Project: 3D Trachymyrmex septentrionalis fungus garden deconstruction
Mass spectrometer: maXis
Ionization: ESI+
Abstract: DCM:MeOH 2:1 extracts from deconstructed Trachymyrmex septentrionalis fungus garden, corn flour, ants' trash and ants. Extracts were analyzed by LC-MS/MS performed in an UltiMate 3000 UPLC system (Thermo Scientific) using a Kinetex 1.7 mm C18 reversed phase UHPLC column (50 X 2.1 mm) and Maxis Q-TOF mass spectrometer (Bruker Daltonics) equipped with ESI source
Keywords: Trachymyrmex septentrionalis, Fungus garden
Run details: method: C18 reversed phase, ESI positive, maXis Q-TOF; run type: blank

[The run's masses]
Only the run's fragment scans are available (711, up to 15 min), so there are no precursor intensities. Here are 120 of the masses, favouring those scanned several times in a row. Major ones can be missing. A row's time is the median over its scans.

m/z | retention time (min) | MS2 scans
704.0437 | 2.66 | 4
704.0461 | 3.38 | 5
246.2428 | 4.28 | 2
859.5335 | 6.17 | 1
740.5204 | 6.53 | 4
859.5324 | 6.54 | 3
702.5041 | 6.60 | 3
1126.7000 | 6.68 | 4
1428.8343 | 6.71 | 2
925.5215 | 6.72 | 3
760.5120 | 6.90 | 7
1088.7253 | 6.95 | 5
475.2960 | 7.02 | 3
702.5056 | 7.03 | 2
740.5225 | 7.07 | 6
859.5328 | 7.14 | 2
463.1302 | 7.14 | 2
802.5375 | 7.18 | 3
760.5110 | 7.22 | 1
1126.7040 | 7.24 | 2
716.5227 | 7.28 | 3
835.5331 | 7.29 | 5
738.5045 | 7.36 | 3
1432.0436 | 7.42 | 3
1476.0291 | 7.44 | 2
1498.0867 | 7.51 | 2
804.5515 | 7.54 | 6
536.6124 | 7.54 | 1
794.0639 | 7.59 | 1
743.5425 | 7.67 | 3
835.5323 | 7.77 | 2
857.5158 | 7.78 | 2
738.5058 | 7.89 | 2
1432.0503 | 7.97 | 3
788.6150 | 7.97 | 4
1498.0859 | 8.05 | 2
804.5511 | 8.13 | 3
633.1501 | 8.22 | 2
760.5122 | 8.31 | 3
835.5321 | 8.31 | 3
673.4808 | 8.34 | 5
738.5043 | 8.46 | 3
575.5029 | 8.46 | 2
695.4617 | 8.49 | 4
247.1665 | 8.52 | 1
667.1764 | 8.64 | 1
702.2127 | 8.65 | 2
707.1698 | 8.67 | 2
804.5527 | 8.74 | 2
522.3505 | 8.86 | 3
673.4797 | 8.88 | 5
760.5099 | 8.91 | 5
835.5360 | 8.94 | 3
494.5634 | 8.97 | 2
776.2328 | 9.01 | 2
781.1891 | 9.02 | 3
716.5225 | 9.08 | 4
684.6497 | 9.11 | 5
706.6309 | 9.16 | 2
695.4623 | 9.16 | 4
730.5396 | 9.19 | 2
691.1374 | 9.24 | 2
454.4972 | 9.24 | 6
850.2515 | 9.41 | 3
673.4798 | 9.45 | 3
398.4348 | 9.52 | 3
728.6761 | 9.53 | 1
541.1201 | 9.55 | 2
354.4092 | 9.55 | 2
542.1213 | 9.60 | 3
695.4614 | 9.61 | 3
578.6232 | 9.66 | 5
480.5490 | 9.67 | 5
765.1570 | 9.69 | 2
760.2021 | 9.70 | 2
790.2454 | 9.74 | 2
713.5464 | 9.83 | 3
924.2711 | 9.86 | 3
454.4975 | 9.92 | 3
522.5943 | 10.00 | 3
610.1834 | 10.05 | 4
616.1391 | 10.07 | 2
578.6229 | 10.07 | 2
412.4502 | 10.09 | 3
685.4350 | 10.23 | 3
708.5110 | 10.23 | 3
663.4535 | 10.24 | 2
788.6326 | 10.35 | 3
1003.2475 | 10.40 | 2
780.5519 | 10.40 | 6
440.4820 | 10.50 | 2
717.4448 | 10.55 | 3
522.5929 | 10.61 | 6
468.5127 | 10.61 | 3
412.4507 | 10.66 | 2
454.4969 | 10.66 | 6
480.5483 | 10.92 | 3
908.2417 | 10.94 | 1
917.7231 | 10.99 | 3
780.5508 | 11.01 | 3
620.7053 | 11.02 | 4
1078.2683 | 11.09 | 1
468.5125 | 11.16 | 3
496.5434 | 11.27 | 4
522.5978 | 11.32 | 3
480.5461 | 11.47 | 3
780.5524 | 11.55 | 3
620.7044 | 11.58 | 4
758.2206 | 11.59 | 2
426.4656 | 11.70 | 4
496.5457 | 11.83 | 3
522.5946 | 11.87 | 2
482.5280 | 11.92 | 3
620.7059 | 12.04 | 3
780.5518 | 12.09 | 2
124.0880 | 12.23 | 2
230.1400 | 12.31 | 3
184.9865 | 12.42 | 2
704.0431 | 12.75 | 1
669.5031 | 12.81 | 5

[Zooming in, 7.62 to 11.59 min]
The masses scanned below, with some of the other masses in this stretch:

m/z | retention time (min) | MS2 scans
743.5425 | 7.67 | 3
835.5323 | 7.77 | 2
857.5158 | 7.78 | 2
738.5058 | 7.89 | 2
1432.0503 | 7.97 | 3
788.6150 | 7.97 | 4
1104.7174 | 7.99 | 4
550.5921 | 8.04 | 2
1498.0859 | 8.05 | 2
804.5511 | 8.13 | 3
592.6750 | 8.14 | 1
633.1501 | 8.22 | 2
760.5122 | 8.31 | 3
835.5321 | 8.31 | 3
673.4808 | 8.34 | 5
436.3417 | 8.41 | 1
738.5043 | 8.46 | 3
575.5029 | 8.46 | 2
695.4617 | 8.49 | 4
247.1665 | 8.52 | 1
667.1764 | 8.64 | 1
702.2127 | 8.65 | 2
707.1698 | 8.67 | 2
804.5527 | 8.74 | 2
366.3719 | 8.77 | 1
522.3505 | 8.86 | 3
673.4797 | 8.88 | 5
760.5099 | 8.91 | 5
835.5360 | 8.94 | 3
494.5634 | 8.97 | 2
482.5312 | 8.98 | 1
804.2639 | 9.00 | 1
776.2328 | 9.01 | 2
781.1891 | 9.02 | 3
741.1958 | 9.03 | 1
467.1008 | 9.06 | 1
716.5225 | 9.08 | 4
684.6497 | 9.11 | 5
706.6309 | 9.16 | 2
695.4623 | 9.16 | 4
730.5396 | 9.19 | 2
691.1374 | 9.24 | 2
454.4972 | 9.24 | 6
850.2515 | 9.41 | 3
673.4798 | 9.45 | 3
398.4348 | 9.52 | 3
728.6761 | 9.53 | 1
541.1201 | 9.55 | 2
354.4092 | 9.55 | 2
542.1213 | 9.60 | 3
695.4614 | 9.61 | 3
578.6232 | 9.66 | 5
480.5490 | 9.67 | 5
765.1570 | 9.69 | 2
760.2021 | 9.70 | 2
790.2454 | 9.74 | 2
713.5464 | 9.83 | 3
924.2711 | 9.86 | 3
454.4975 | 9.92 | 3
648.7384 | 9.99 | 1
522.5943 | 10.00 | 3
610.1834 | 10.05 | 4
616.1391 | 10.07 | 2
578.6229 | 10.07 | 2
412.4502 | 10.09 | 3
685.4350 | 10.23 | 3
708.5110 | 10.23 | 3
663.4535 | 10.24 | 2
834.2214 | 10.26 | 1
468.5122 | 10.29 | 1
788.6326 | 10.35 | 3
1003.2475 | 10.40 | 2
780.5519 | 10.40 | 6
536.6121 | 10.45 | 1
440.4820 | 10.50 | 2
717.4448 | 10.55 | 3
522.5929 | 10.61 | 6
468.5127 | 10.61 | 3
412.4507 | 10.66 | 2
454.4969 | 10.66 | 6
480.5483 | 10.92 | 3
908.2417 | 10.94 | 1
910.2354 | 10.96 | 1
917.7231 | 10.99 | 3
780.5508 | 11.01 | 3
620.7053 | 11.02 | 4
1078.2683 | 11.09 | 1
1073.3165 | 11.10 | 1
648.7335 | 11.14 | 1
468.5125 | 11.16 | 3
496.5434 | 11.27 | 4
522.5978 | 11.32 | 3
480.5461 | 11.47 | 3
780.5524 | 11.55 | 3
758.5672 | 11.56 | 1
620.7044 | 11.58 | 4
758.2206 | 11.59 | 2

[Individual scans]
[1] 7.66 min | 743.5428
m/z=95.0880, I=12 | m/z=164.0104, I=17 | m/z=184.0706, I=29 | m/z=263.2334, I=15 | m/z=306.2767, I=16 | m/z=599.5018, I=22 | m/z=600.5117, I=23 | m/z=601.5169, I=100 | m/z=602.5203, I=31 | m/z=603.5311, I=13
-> Best ion formula, uncertain: C41H77NO8P+. What was isolated is the M+1 isotope of that ion. (p = 0.56)

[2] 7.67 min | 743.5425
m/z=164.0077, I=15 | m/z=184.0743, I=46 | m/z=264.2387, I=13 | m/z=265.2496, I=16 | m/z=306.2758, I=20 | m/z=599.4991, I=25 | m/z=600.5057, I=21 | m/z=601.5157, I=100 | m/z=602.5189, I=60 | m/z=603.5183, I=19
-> No confident match or formula.

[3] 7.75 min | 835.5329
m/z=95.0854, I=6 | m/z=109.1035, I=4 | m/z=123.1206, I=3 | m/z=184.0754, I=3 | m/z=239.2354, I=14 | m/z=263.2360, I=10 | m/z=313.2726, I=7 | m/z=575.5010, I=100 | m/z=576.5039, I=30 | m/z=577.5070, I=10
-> Tentatively the lipid PI 34:2 (C43H79O13P, [M+H]+). (p = 0.63).
Peak formulas, by exact mass:
95.0854 C7H11+

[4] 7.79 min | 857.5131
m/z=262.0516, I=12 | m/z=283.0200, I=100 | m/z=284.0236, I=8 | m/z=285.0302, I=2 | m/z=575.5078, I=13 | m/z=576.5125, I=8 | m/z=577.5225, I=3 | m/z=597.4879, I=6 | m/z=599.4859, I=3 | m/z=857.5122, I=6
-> Comes out with scan 3, and together they fit one molecule, C43H79O13P, as [M+H]+ there and [M+Na]+ here. Likely the lipid PI 34:2 (C43H79O13P, [M+Na]+). (p = 0.72).
Peak formulas, by exact mass:
283.0200 C6H13NaO9P+
575.5078 C37H67O4+
857.5122 C43H79NaO13P+ precursor

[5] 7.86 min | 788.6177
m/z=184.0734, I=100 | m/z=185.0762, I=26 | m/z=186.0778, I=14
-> phosphatidylcholine; PC 36:1; C44H86NO8P; [M+H]+. Sum composition; the individual chains are not resolved.
Peak formulas, by exact mass:
184.0734 C5H15NO4P+

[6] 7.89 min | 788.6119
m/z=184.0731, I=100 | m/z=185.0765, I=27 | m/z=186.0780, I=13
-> Lipid: PC 36:1 (C44H86NO8P, [M+H]+).
Peak formulas, by exact mass:
184.0731 C5H15NO4P+

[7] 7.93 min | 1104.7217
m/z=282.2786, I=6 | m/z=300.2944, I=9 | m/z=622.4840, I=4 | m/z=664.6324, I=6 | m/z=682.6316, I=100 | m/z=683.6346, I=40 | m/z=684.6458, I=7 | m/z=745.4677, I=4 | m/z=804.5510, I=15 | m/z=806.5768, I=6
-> Tentatively MIPC-D (C24), CCCCCCCCCCCCCCCCCCCCCC(O)C(O)C(=O)NC(COP(=O)(O)OC1C(O)C(O)C(O)C(O)C1OC1OC(CO)C(O)C(O)C1O)C(O)C(O)CCCCCCCCCCCCCC or a related isomer (C54H106NO19P, [M+H]+). (p = 0.52).
Peak formulas, by exact mass:
282.2786 C18H36NO+
622.4840 C33H69NO7P+
682.6316 C42H85NO3P+
684.6458 C42H87NO3P+
804.5510 C42H78NO13+
806.5768 C39H85NO13P+
Candidates for C54H106NO19P [M+H]+, with the chance of each:
MIPC-D (C24), CCCCCCCCCCCCCCCCCCCCCC(O)C(O)C(=O)NC(COP(=O)(O)OC1C(O)C(O)C(O)C(O)C1OC1OC(CO)C(O)C(O)C1O)C(O)C(O)CCCCCCCCCCCCCC: 16%
something else: 84%

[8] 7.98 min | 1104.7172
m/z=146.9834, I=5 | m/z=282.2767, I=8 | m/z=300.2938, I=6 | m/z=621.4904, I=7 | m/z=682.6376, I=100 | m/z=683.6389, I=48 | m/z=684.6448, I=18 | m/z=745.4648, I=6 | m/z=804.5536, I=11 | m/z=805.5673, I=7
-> Tentatively MIPC-D (C24), CCCCCCCCCCCCCCCCCCCCCC(O)C(O)C(=O)NC(COP(=O)(O)OC1C(O)C(O)C(O)C(O)C1OC1OC(CO)C(O)C(O)C1O)C(O)C(O)CCCCCCCCCCCCCC or a related isomer (C54H106NO19P, [M+H]+). (p = 0.52).
Peak formulas, by exact mass:
621.4904 C34H70O7P+
682.6376 C42H84NO5+
745.4648 C35H69O16+
Candidates for C54H106NO19P [M+H]+, with the chance of each:
MIPC-D (C24), CCCCCCCCCCCCCCCCCCCCCC(O)C(O)C(=O)NC(COP(=O)(O)OC1C(O)C(O)C(O)C(O)C1OC1OC(CO)C(O)C(O)C1O)C(O)C(O)CCCCCCCCCCCCCC: 16%
something else: 84%

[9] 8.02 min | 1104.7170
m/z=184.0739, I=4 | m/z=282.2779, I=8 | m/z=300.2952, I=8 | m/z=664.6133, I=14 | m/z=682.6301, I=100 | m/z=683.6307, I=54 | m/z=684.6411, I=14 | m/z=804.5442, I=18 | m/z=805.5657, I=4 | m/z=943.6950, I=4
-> Best ion formula, uncertain: C54H107NO19P+. Another ion of the same compound would help confirm this. (p = 0.74).
Peak formulas, by exact mass:
682.6301 C42H85NO3P+
684.6411 C42H87NO3P+
804.5442 C42H78NO13+
943.6950 C49H99O16+ loss of C5H8NO3P

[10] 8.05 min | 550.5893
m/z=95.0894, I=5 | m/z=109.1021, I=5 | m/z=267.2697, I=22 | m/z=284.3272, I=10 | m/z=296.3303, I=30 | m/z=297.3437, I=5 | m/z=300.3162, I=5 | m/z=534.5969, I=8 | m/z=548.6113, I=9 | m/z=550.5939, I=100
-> Best ion formula, uncertain: C37H76NO+. A better scan would help confirm this.

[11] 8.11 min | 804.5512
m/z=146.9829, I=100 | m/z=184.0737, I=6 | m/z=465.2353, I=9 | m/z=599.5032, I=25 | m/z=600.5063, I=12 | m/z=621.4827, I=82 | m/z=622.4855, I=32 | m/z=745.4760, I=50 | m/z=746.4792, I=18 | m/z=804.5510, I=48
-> Tentatively the lipid PC 36:4 (C44H80NO8P, [M+Na]+). (p = 0.59).
Peak formulas, by exact mass:
146.9829 C2H5NaO4P+
745.4760 C41H71NaO8P+ loss of C3H9N
804.5510 C44H80NNaO8P+ precursor

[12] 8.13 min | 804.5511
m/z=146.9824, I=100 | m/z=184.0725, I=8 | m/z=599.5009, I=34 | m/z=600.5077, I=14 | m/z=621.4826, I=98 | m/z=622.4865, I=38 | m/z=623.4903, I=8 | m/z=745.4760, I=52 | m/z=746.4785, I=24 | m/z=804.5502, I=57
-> Tentatively the lipid PC 36:4 (C44H80NO8P, [M+Na]+). (p = 0.60).
Peak formulas, by exact mass:
146.9824 C2H5NaO4P+
600.5077 C33H72NNaO4P+
745.4760 C41H71NaO8P+ loss of C3H9N
804.5502 C44H80NNaO8P+ precursor

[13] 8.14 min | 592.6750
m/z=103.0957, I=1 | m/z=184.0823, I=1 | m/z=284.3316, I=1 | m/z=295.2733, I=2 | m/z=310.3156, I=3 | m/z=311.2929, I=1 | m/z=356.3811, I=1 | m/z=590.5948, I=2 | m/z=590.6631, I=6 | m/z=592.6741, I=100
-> Best ion formula, uncertain: C41H86N+.

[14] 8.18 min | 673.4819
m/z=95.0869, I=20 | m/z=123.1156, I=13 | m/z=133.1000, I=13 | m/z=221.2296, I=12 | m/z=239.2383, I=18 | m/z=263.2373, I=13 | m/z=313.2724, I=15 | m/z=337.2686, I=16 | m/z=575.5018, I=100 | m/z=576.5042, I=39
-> Tentatively the lipid PA 34:2 (C37H69O8P, [M+H]+). A better scan would help confirm this. (p = 0.70).
Peak formulas, by exact mass:
95.0869 C7H11+
239.2383 C16H31O+
263.2373 C18H31O+
575.5018 C37H67O4+ loss of H3PO4

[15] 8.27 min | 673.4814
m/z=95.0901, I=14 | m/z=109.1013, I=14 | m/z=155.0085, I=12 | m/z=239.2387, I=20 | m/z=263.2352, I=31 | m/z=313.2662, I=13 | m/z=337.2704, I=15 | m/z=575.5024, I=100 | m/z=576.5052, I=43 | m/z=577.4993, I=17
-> Likely the lipid PA 34:2 (C37H69O8P, [M+H]+). (p = 0.75).
Peak formulas, by exact mass:
109.1013 C8H13+
239.2387 C16H31O+
575.5024 C37H67O4+ loss of H3PO4

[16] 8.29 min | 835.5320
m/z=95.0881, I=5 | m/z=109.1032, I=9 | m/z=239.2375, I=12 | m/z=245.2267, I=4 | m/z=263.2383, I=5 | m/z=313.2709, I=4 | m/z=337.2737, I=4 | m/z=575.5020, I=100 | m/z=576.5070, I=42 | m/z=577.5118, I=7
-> Tentatively the lipid PI 34:2 (C43H79O13P, [M+H]+). (p = 0.62).
Peak formulas, by exact mass:
239.2375 C16H31O+
245.2267 C18H29+
263.2383 C18H31O+
575.5020 C37H67O4+

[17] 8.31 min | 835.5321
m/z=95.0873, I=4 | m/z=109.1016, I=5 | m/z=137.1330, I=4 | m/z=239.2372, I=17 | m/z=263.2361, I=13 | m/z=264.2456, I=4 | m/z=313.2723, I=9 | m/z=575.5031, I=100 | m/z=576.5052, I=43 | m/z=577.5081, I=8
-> Tentatively the lipid PI 34:2 (C43H79O13P, [M+H]+). (p = 0.62).
Peak formulas, by exact mass:
109.1016 C8H13+
137.1330 C10H17+
239.2372 C16H31O+
263.2361 C18H31O+
575.5031 C37H67O4+

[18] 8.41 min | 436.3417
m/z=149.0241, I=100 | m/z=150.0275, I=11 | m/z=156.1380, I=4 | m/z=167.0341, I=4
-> Ion C26H46NO4+, likely [M+NH4]+ of C26H42O4; structure open. (p = 0.83). Class: Benzene and substituted derivatives.
Peak formulas, by exact mass:
149.0241 C8H5O3+
167.0341 C8H7O4+
Candidates for C26H42O4 [M+NH4]+, with the chance of each:
Dinonyl phthalate, CCCCCCCCCOC(=O)c1ccccc1C(=O)OCCCCCCCCC: 10%
dinonan-2-yl benzene-1,3-dicarboxylate, CCCCCCCC(C)OC(=O)c1cccc(C(=O)OC(C)CCCCCCC)c1: 3%
Di(2,6-dimethyl-4-heptyl) phthalate, CC(C)CC(CC(C)C)OC(=O)c1ccccc1C(=O)OC(CC(C)C)CC(C)C: 3%
something else: 84%

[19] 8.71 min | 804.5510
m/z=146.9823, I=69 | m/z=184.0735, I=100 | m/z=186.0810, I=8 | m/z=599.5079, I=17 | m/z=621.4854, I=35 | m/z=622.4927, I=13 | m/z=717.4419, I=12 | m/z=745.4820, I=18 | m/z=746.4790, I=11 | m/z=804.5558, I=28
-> The ion is C44H80NNaO8P+. (p = 0.98).
Peak formulas, by exact mass:
146.9823 C2H5NaO4P+
599.5079 C39H67O4+
622.4927 C35H70NNaO4P+ loss of C9H10O4
745.4820 C41H71NaO8P+ loss of C3H9N
746.4790 C40H70NNaO8P+ loss of C4H10
804.5558 C44H80NNaO8P+ precursor

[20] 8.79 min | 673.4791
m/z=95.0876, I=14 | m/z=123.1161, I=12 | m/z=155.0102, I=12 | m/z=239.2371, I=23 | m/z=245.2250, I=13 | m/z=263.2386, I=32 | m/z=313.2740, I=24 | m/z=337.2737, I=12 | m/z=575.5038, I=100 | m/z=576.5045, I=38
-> Ion C37H70O8P+, likely [M+H]+ of C37H69O8P; structure open. (p = 0.94).
Peak formulas, by exact mass:
155.0102 C3H8O5P+
239.2371 C16H31O+
263.2386 C18H31O+
313.2740 C19H37O3+
337.2737 C21H37O3+
575.5038 C37H67O4+ loss of H3PO4

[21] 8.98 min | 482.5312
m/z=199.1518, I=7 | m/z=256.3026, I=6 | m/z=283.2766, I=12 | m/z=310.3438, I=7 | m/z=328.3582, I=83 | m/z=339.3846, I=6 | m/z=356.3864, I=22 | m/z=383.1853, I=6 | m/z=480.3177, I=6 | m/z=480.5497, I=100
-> The ion is C32H68NO+. A better scan would help confirm this.

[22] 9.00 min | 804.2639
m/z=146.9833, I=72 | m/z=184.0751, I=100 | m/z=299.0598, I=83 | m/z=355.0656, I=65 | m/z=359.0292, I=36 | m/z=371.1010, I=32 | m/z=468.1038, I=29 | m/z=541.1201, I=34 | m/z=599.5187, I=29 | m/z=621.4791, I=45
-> Reads as siloxane background ion. A better scan would help confirm this. (p = 0.93)

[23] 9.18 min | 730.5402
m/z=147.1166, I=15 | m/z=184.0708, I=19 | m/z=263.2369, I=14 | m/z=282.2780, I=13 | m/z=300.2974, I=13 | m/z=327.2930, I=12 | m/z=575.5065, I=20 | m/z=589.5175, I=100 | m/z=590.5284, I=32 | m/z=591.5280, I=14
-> The ion is C40H77NO8P+. (p = 0.98). Class: Glycerophospholipids.
Peak formulas, by exact mass:
147.1166 C11H15+
263.2369 C18H31O+
327.2930 C23H37N+•
575.5065 C37H67O4+ loss of C3H10NO4P
589.5175 C38H69O4+ loss of C2H8NO4P
590.5284 C34H73NO4P+ loss of C6H4O4

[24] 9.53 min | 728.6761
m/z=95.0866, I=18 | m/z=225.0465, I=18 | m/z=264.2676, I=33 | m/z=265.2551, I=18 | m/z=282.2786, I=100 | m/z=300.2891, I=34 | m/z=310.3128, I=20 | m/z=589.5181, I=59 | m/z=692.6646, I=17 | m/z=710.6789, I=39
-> Tentatively the lipid Cer 44:0;O5 (C44H89NO6, [M+H]+).

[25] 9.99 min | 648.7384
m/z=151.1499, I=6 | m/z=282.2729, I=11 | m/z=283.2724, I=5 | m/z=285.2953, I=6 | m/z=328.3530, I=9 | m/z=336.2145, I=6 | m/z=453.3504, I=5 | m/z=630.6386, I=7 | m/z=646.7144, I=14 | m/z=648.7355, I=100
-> Best ion formula, uncertain: C45H94N+. A better scan would help confirm this.

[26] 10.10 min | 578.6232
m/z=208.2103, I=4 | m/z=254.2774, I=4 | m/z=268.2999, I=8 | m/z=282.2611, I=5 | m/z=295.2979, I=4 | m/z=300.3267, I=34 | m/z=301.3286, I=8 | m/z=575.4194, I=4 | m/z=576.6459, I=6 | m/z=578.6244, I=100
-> Best ion formula, uncertain: C39H80NO+. (p = 0.73).
Peak formulas, by exact mass:
268.2999 C18H38N+
300.3267 C19H42NO+
578.6244 C39H80NO+ precursor

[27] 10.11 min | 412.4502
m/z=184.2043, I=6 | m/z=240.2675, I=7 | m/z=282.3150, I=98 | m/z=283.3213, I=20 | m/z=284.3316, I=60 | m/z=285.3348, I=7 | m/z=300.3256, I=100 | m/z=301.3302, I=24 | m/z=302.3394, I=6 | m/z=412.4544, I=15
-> Best ion formula, uncertain: C27H58NO+. A better scan would help confirm this. (p = 0.71).
Peak formulas, by exact mass:
282.3150 C19H40N+ loss of C8H18O
284.3316 C19H42N+ loss of C8H16O
300.3256 C19H42NO+ loss of C8H16
412.4544 C27H58NO+ precursor

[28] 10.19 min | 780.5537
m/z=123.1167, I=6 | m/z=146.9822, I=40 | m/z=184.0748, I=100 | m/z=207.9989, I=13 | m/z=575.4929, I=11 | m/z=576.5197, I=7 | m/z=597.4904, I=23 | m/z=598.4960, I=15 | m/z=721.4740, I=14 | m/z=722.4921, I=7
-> Best ion formula, uncertain: C42H80NNaO8P+. (p = 0.62). Class: Glycerophospholipids.
Peak formulas, by exact mass:
123.1167 C9H15+
146.9822 C2H5NaO4P+
207.9989 C3H8NNaO6P+

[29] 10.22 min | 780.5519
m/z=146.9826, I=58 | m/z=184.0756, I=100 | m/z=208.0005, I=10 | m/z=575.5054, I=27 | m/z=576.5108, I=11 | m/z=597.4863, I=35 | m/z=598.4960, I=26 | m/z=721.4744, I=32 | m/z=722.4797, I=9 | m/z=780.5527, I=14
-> Best ion formula, uncertain: C42H80NNaO8P+. (p = 0.62). Class: Glycerophospholipids.
Peak formulas, by exact mass:
146.9826 C2H5NaO4P+
184.0756 C12H10NO+
780.5527 C42H80NNaO8P+ precursor

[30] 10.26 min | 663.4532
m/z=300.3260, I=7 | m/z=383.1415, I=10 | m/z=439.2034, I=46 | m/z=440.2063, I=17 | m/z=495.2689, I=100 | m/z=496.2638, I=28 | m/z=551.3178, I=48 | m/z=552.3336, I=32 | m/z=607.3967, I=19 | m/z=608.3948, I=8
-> Best ion formula, uncertain: C42H64O4P+. Another ion of the same compound would help confirm this. (p = 0.82).
Peak formulas, by exact mass:
383.1415 C22H24O4P+
439.2034 C26H32O4P+
495.2689 C30H40O4P+ loss of C12H24
607.3967 C38H56O4P+ loss of C4H8

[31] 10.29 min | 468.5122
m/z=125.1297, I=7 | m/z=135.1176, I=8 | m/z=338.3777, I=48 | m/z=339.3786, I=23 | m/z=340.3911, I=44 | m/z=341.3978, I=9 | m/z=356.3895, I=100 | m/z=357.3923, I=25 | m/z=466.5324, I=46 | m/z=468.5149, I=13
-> Best ion formula, uncertain: C31H66NO+. (p = 0.52).
Peak formulas, by exact mass:
338.3777 C23H48N+ loss of C8H18O
356.3895 C23H50NO+ loss of C8H16
468.5149 C31H66NO+ precursor

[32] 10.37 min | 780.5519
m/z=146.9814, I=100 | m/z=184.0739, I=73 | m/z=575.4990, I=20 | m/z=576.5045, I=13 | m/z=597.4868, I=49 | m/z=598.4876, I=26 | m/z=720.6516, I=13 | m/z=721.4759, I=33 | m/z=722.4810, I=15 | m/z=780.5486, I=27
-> Tentatively the lipid PC 34:2 (C42H80NO8P, [M+Na]+). (p = 0.59).
Peak formulas, by exact mass:
146.9814 C2H5NaO4P+
721.4759 C39H71NaO8P+ loss of C3H9N
780.5486 C42H80NNaO8P+ precursor

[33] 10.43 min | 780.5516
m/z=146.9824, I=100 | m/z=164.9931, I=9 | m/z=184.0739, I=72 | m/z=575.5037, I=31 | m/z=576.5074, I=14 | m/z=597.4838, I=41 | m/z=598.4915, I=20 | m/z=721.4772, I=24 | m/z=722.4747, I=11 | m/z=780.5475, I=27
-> Tentatively the lipid PC 34:2 (C42H80NO8P, [M+Na]+). (p = 0.59).
Peak formulas, by exact mass:
146.9824 C2H5NaO4P+
164.9931 C2H7NaO5P+
598.4915 C33H70NNaO4P+ loss of C9H10O4
721.4772 C39H71NaO8P+ loss of C3H9N
722.4747 C38H70NNaO8P+ loss of C4H10
780.5475 C42H80NNaO8P+ precursor

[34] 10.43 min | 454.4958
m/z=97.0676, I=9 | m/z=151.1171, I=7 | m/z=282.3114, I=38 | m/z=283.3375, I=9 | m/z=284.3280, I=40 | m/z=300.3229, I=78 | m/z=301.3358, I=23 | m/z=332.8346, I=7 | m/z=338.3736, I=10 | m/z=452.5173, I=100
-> Best ion formula, uncertain: C30H64NO+. A better scan would help confirm this. Some main peaks are unassigned, so the spectrum may be mixed.

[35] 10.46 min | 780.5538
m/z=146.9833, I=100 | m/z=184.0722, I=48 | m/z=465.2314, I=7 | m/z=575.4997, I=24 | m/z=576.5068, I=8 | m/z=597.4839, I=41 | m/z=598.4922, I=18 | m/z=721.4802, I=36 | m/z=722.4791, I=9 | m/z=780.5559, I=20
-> Tentatively the lipid PC 34:2 (C42H80NO8P, [M+Na]+). (p = 0.56).
Peak formulas, by exact mass:
146.9833 C2H5NaO4P+
598.4922 C33H70NNaO4P+ loss of C9H10O4
721.4802 C39H71NaO8P+ loss of C3H9N
722.4791 C38H70NNaO8P+ loss of C4H10
780.5559 C42H80NNaO8P+ precursor

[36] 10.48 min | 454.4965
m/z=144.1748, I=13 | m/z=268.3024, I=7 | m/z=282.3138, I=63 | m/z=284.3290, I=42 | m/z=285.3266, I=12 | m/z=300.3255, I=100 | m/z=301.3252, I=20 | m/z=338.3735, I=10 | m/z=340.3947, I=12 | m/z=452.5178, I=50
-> Best ion formula, uncertain: C30H64NO+. A better scan would help confirm this.

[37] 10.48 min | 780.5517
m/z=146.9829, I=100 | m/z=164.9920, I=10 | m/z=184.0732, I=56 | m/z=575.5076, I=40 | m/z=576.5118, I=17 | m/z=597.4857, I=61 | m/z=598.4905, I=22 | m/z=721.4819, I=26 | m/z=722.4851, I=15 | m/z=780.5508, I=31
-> Ion C42H80NNaO8P+, likely [M+Na]+ of C42H80NO8P; structure open. (p = 0.73). Class: Glycerophospholipids.
Peak formulas, by exact mass:
146.9829 C2H5NaO4P+
164.9920 C2H7NaO5P+
575.5076 C37H67O4+
721.4819 C39H71NaO8P+ loss of C3H9N
722.4851 C39H72NaO8P+•
780.5508 C42H80NNaO8P+ precursor

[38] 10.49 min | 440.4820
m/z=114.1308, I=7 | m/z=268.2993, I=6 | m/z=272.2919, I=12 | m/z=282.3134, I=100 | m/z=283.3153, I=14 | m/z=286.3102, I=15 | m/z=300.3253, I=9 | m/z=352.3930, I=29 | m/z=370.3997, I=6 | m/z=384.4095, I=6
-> The ion is C29H62NO+. A better scan would help confirm this.

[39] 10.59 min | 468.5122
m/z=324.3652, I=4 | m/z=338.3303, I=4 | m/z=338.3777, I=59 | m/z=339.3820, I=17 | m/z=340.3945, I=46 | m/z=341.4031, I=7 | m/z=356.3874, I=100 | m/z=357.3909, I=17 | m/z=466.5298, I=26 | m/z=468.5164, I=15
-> Best ion formula, uncertain: C31H66NO+.

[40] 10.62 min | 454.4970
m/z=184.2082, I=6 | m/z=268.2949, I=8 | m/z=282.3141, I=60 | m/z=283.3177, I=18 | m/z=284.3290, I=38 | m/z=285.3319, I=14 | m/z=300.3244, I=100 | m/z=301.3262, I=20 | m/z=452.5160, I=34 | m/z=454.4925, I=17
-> Best ion formula, uncertain: C30H64NO+. A better scan would help confirm this.

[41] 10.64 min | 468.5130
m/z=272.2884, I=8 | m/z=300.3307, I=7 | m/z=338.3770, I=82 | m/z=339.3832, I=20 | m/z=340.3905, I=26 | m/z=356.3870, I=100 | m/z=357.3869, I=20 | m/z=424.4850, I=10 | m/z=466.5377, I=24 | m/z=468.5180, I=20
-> Best ion formula, uncertain: C31H66NO+.

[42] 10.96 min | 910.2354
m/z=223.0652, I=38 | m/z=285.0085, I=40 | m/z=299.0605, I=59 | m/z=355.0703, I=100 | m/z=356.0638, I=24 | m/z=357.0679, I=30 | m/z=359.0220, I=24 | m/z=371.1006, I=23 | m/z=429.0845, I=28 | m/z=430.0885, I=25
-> Reads as siloxane background ion. A better scan would help confirm this. (p = 0.93)

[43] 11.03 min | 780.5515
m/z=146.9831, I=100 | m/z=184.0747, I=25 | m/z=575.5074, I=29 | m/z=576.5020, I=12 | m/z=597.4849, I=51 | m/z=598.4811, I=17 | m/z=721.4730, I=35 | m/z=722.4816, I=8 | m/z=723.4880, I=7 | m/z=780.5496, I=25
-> The ion is C42H80NNaO8P+. (p = 0.98). Class: Glycerophospholipids.
Peak formulas, by exact mass:
146.9831 C2H5NaO4P+
575.5074 C37H67O4+
780.5496 C42H80NNaO8P+ precursor

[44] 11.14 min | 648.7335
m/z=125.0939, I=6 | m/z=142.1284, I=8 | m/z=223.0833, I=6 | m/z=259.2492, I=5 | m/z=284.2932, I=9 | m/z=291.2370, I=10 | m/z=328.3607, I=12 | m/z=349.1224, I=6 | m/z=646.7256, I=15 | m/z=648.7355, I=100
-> Best ion formula, uncertain: C45H94N+. A better scan would help confirm this.

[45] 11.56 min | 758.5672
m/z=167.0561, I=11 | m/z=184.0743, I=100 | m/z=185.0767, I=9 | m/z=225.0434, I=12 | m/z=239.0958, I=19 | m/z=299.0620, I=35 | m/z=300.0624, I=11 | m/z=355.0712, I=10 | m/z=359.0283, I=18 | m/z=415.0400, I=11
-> Level 3: PC 34:2 | C42H80NO8P | [M+H]+. Only the total of carbons and double bonds is known.
Peak formulas, by exact mass:
184.0743 C5H15NO4P+
239.0958 C15H13NO2+•

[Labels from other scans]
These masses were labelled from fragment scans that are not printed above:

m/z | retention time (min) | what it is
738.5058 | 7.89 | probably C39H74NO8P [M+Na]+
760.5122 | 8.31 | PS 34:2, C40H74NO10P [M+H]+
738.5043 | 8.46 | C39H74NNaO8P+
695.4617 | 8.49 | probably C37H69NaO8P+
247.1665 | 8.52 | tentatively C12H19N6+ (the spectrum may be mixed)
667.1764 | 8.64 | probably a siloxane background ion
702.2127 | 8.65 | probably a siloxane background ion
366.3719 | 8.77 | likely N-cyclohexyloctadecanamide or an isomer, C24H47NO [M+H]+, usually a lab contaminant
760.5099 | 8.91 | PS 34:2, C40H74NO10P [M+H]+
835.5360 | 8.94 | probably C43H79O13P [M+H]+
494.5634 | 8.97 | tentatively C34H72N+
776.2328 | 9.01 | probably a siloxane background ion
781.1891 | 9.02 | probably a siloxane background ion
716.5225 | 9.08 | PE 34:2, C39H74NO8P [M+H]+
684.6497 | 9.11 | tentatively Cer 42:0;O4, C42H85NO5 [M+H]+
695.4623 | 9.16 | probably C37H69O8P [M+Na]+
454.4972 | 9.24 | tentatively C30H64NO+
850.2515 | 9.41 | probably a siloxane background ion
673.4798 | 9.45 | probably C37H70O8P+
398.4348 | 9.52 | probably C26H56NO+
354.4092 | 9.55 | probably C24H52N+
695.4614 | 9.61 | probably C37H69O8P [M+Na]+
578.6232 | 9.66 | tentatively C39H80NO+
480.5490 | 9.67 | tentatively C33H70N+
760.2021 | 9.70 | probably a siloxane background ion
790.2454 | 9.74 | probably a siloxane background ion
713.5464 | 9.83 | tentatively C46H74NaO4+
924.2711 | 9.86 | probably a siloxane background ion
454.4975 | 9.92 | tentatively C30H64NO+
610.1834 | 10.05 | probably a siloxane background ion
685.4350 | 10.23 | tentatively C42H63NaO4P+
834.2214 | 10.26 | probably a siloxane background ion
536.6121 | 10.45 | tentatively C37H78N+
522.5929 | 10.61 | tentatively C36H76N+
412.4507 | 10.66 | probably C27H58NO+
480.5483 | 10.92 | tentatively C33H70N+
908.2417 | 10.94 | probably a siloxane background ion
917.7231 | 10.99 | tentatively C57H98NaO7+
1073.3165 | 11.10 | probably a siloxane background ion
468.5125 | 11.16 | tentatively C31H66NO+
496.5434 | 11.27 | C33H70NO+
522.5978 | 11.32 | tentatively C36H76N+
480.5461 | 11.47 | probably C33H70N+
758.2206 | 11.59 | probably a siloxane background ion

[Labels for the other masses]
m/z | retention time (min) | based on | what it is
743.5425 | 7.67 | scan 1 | perhaps an isotope peak of C41H77NO8P+
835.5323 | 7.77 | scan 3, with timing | probably [M+H]+ of the molecule that gives 857.5158 (likely PI 34:2)
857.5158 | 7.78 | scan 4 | likely PI 34:2, C43H79O13P [M+Na]+
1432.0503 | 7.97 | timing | probably [2M+H]+ of the molecule that gives 738.5058 (C39H74NO8P)
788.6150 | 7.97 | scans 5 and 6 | PC 36:1, C44H86NO8P [M+H]+
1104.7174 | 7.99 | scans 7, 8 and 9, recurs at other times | tentatively MIPC-D (C24) or an isomer, C54H106NO19P [M+H]+ (perhaps background, or a peak's tail)
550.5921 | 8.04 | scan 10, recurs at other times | tentatively C37H76NO+ (perhaps background, or a peak's tail)
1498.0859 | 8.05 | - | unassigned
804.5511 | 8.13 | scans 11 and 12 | tentatively PC 36:4, C44H80NO8P [M+Na]+
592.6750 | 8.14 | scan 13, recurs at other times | tentatively C41H86N+ (perhaps background, or a peak's tail)
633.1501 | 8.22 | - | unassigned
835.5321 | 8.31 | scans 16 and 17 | tentatively PI 34:2, C43H79O13P [M+H]+
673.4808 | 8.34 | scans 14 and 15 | likely PA 34:2, C37H69O8P [M+H]+
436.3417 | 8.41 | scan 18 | probably C26H42O4 [M+NH4]+
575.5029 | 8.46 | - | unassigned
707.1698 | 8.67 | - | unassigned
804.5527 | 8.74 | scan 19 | C44H80NNaO8P+
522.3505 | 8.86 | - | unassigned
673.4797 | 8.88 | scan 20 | probably C37H69O8P [M+H]+
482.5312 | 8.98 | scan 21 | probably C32H68NO+
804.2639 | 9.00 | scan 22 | probably a siloxane background ion
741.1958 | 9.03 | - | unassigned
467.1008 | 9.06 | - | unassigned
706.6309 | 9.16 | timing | probably [M+Na]+ of the molecule that gives 684.6497 (tentatively Cer 42:0;O4)
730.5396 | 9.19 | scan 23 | C40H77NO8P+
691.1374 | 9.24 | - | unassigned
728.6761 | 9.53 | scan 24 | tentatively Cer 44:0;O5, C44H89NO6 [M+H]+
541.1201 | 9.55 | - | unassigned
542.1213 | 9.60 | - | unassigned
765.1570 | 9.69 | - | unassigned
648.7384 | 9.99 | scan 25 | tentatively C45H94N+
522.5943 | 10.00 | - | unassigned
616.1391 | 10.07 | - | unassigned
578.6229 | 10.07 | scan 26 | tentatively C39H80NO+
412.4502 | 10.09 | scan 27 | tentatively C27H58NO+
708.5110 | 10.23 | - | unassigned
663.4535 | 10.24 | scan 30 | tentatively C42H64O4P+
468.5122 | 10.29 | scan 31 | tentatively C31H66NO+
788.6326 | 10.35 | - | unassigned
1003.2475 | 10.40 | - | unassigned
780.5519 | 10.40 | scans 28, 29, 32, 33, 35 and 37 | tentatively PC 34:2, C42H80NO8P [M+Na]+
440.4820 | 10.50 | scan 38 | probably C29H62NO+
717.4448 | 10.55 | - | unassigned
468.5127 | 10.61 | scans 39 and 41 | tentatively C31H66NO+
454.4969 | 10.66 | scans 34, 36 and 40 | tentatively C30H64NO+ (the spectrum may be mixed)
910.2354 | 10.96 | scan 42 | probably a siloxane background ion
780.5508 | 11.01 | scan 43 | C42H80NNaO8P+
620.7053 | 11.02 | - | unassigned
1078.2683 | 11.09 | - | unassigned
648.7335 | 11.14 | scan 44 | tentatively C45H94N+
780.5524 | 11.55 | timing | probably [M+Na]+ of the molecule that gives 758.5672 (PC 34:2)
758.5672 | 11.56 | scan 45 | PC 34:2, C42H80NO8P [M+H]+
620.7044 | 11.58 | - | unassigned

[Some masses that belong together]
- At 7.78 min, 2 masses probably come from one molecule, likely PI 34:2 (C43H79O13P): 857.5158 [M+Na]+ and 835.5323 [M+H]+.
- At 7.89 min, 2 masses probably come from one molecule, C39H74NO8P: 738.5058 [M+Na]+ and 1432.0503 [2M+H]+.
- At 9.11 min, 2 masses probably come from one molecule, tentatively Cer 42:0;O4 (C42H85NO5): 684.6497 [M+H]+ and 706.6309 [M+Na]+.
- At 11.56 min, 2 masses probably come from one molecule, PC 34:2 (C42H80NO8P): 758.5672 [M+H]+ and 780.5524 [M+Na]+.